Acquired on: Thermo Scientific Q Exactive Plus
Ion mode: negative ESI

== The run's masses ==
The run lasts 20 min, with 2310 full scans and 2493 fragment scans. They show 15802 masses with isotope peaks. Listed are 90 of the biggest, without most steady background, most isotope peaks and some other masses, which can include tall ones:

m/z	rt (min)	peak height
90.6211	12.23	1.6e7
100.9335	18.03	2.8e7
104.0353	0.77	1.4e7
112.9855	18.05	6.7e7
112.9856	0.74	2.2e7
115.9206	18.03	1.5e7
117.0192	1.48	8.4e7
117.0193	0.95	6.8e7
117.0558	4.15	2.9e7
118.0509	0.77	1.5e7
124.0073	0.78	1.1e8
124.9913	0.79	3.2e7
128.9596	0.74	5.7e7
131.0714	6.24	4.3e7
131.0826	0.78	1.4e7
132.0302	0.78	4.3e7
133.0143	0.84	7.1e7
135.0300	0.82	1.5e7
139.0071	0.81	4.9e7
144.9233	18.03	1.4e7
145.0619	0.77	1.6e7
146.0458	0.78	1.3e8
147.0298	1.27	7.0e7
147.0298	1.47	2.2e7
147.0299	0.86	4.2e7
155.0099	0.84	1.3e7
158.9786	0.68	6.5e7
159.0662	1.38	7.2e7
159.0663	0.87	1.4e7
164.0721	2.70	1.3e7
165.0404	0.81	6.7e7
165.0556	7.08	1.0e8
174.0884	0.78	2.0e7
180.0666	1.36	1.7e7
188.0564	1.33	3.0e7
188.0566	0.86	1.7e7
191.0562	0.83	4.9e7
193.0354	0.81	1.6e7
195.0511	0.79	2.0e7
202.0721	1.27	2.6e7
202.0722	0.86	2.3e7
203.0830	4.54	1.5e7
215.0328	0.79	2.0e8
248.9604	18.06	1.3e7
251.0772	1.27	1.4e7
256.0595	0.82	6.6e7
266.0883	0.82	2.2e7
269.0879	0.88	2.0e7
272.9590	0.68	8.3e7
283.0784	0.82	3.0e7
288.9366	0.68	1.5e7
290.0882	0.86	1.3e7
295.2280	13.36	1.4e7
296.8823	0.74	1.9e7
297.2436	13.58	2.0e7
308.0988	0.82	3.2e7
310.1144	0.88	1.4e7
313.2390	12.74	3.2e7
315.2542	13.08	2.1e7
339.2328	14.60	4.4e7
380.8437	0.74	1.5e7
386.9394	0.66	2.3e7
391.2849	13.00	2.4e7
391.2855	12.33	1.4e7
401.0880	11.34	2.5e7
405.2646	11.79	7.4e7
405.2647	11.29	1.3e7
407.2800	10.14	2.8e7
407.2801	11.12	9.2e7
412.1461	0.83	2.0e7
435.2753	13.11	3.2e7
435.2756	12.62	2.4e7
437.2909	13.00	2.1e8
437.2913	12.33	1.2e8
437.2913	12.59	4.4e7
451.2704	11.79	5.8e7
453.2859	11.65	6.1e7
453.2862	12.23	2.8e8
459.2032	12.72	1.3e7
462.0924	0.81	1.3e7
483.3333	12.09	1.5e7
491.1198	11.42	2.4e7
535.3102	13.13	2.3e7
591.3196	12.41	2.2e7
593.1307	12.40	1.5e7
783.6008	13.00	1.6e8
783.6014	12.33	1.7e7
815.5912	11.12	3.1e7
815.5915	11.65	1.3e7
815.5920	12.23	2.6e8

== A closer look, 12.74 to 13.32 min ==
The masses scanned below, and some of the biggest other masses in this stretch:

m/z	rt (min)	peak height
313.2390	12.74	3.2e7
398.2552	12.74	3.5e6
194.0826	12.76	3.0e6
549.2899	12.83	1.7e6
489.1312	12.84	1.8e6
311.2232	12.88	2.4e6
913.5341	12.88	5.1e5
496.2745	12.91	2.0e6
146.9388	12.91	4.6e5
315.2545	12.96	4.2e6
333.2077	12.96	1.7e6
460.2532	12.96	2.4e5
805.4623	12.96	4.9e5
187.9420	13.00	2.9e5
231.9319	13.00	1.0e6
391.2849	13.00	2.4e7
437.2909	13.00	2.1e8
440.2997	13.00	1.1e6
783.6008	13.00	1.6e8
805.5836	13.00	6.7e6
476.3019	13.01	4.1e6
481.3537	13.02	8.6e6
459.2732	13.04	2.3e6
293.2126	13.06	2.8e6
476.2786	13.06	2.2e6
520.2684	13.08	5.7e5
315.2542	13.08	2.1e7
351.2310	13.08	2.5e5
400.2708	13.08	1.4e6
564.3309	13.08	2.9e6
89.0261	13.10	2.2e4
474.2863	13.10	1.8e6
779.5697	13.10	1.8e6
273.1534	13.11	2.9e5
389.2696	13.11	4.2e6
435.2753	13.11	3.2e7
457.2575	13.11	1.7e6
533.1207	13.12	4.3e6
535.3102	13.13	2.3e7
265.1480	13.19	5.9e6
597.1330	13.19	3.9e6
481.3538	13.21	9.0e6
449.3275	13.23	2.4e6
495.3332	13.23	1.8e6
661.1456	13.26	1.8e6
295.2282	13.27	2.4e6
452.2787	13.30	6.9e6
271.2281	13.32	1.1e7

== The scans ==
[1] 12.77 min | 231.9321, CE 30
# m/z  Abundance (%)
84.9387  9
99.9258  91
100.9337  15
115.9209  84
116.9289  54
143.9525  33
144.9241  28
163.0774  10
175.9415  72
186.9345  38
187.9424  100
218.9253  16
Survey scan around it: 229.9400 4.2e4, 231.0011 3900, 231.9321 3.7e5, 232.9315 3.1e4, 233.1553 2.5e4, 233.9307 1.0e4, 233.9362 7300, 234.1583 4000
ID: Reads as inorganic or metal-containing ion. Confidence 0.80.

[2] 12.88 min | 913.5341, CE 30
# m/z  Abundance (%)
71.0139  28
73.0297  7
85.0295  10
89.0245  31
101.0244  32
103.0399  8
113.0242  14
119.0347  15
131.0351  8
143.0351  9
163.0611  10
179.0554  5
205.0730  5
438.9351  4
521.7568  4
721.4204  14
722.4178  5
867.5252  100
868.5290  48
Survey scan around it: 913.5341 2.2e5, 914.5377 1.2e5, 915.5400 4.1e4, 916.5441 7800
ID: Precursor loses CH2O2 to 867.5252. Formula: undetermined. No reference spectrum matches.

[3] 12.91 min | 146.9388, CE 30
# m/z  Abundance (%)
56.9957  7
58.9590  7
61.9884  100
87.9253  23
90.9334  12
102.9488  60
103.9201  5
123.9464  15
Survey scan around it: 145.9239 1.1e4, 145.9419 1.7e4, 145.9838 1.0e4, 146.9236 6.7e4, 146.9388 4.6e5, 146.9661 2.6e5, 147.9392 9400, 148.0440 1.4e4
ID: Reads as inorganic or metal-containing ion. Confidence 0.80.

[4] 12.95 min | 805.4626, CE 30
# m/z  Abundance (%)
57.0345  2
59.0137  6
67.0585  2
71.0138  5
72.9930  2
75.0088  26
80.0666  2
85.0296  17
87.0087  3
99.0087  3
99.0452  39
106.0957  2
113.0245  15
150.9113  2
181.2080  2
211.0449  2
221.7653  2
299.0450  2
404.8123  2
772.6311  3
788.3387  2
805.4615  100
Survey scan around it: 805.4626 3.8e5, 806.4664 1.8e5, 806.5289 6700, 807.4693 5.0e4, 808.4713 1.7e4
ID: Formula: undetermined. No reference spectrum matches.

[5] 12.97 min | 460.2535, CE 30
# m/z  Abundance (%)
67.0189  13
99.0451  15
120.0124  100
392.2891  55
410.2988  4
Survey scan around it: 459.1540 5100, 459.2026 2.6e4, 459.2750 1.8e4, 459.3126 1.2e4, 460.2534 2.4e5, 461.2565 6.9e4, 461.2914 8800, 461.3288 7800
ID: Formula: undetermined. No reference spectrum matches.

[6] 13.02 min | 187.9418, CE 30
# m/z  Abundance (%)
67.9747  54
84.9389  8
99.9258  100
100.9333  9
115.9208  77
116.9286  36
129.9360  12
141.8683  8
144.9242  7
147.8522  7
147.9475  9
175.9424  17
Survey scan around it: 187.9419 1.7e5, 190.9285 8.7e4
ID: Reads as inorganic or metal-containing ion. Confidence 0.80.

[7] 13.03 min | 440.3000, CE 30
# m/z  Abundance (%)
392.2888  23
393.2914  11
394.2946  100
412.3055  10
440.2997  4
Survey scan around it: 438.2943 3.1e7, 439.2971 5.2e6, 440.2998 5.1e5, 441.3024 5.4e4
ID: Tentative composition C22H43NNaO6-. Another ion of the same compound would help confirm this. Confidence 0.63.
Annotated peaks: 394.2946 = C21H41NNaO4-; 412.3055 = C21H43NNaO5-; 440.2997 = C22H43NNaO6- (precursor)

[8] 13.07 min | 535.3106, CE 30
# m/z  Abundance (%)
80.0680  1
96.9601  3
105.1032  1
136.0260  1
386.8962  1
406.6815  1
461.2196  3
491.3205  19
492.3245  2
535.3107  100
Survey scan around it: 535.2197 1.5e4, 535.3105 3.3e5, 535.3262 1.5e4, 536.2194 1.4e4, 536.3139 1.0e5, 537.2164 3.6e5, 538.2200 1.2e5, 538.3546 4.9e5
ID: Precursor loses CO2 to 491.3205. Formula: undetermined. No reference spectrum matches.

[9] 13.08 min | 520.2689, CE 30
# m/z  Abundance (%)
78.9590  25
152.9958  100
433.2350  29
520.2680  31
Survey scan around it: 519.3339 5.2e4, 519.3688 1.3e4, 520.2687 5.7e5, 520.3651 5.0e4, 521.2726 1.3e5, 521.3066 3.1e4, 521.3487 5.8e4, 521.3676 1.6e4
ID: Ion C24H43NO9P-, likely [M-H]- of C24H44NO9P; structure open. Confidence 1.00. Class: Glycerophospholipids.
Annotated peaks: 78.9590 = O3P-; 152.9958 = C3H6O5P-; 433.2350 = C21H38O7P-; 520.2680 = C24H43NO9P- (precursor)

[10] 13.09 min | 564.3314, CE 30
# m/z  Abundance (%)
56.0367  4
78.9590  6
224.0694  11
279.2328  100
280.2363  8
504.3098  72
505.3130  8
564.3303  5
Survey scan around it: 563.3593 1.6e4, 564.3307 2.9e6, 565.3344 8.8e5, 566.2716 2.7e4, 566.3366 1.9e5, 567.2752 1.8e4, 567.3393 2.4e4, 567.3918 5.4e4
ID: Fragments are those of a lysophosphatidylcholine. Mass fits LPC 18:2, C26H50NO7P, as [M+HCOO]-.
Annotated peaks: 78.9590 = O3P-; 224.0694 = C7H15NO5P-; 279.2328 = C18H31O2-; 504.3098 = C25H47NO7P-; 564.3303 = C27H51NO9P- (precursor)

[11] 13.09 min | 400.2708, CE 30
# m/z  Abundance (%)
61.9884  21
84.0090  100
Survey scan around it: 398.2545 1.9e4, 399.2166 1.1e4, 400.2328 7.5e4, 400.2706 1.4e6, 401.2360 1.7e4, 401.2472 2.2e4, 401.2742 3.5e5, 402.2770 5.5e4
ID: Ion formula C21H38NO6-; adduct and structure open. Confidence 0.96.
Annotated peaks: 84.0090 = C3H2NO2-

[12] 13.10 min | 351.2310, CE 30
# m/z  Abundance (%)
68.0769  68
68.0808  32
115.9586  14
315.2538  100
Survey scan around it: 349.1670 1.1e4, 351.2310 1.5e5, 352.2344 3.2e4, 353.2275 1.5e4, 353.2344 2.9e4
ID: [M+Cl]- of C18H36O4; a weak lead is 9,10-Dihydroxystearic acid, CCCCCCCCC(O)C(O)CCCCCCCC(=O)O or something close to it. Much of the strong signal is not assigned to this ion.

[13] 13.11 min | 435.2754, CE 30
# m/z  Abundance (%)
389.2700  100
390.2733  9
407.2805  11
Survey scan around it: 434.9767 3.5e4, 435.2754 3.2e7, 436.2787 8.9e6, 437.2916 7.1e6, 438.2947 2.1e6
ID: Ion formula C25H39O6-; adduct and structure open. Confidence 1.00. Class: Steroids and steroid derivatives.
Annotated peaks: 389.2700 = C24H37O4-; 407.2805 = C24H39O5-

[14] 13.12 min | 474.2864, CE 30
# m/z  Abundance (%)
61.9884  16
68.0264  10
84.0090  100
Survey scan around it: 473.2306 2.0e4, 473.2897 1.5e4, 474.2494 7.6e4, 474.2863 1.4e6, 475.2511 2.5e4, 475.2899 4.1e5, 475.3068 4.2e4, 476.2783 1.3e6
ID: Tentative composition C27H40NO6-. Confidence 0.86.
Annotated peaks: 84.0090 = C3H2NO2-

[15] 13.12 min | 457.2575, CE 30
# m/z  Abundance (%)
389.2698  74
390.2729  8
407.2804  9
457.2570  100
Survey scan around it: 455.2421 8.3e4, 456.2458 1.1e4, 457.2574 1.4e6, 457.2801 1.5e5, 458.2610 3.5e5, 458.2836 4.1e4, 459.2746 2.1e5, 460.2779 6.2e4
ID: Appears at about the same time as scan 13, and the two masses fit one molecule, C24H38O4, as [M+HCOO]- there and [M-H+HCOONa]- here. That would make the ion C25H38NaO6-.
Annotated peaks: 389.2698 = C24H37O4-; 457.2570 = C25H38NaO6- (precursor)

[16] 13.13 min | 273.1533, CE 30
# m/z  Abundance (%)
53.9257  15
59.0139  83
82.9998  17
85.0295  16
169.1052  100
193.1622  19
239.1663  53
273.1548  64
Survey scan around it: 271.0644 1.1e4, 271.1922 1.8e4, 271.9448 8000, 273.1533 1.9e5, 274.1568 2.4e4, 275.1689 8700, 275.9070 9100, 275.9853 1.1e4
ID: Precursor loses H2S to 239.1663. Formula: undetermined. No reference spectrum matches.

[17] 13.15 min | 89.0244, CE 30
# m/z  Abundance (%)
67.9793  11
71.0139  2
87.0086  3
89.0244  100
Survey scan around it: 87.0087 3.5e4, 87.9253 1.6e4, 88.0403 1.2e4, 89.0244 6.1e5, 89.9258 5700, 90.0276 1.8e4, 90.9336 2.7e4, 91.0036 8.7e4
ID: Ion C3H5O3-, likely [M-H]- of C3H6O3; structure open.

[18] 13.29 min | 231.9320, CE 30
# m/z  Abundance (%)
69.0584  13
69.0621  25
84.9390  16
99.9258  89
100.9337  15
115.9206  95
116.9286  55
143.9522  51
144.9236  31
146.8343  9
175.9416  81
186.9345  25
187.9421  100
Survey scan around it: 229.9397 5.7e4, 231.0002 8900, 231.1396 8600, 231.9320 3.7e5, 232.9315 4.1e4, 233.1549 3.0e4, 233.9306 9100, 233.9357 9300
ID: Reads as inorganic or metal-containing ion. Confidence 0.80.

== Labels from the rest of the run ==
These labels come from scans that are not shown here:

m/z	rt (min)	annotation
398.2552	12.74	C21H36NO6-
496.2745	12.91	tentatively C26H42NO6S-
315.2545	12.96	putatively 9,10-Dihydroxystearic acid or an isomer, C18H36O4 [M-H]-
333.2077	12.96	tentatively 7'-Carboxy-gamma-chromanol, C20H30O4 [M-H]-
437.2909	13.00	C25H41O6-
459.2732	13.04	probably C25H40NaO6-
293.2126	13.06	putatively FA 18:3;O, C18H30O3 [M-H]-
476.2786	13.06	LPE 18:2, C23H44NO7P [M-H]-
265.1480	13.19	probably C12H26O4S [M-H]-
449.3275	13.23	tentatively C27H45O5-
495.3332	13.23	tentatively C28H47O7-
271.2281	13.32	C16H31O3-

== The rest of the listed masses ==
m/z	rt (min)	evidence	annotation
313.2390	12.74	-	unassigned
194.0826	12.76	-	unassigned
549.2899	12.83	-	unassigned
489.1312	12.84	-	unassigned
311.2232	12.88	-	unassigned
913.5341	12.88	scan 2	unassigned
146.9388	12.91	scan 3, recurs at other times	probably an inorganic or metal-containing ion (perhaps background, or a peak's tail)
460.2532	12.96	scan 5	unassigned
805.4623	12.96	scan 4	unassigned
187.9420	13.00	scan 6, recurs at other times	probably an inorganic or metal-containing ion (perhaps background, or a peak's tail)
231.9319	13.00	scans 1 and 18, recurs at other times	probably an inorganic or metal-containing ion (perhaps background, or a peak's tail)
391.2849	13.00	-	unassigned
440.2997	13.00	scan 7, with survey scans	probably an isotope peak of 437.2909, and not the ion that its scan alone suggests
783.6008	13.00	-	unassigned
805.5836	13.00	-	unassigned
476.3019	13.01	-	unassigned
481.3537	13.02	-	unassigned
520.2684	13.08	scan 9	probably C24H44NO9P [M-H]-
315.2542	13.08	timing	probably [M-H]- of the molecule that gives 351.2310 (tentatively 9,10-Dihydroxystearic acid or an isomer)
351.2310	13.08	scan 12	tentatively 9,10-Dihydroxystearic acid or an isomer, C18H36O4 [M+Cl]- (the spectrum may be mixed)
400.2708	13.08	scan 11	C21H38NO6-
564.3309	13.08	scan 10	LPC 18:2, C26H50NO7P [M+HCOO]-
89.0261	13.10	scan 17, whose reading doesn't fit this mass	unassigned
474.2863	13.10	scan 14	tentatively C27H40NO6-
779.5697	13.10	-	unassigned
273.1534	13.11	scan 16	unassigned
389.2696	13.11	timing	probably [M-H]- of the molecule that gives 435.2753 (C24H38O4)
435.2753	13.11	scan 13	C25H39O6-, which with 389.2696 and 457.2575 fits [M+HCOO]- of C24H38O4
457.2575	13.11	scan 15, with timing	probably [M-H+HCOONa]- of the molecule that gives 435.2753 (C24H38O4)
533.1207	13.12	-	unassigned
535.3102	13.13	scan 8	unassigned
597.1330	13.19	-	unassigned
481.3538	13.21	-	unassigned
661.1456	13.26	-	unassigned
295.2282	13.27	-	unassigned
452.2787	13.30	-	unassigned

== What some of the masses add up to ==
- At 13.08 min, 2 masses probably come from one molecule, tentatively 9,10-Dihydroxystearic acid or an isomer (C18H36O4): 351.2310 [M+Cl]- and 315.2542 [M-H]-.
- At 13.11 min, 3 masses probably come from one molecule, C24H38O4: 435.2753 [M+HCOO]-, 389.2696 [M-H]- and 457.2575 [M-H+HCOONa]-.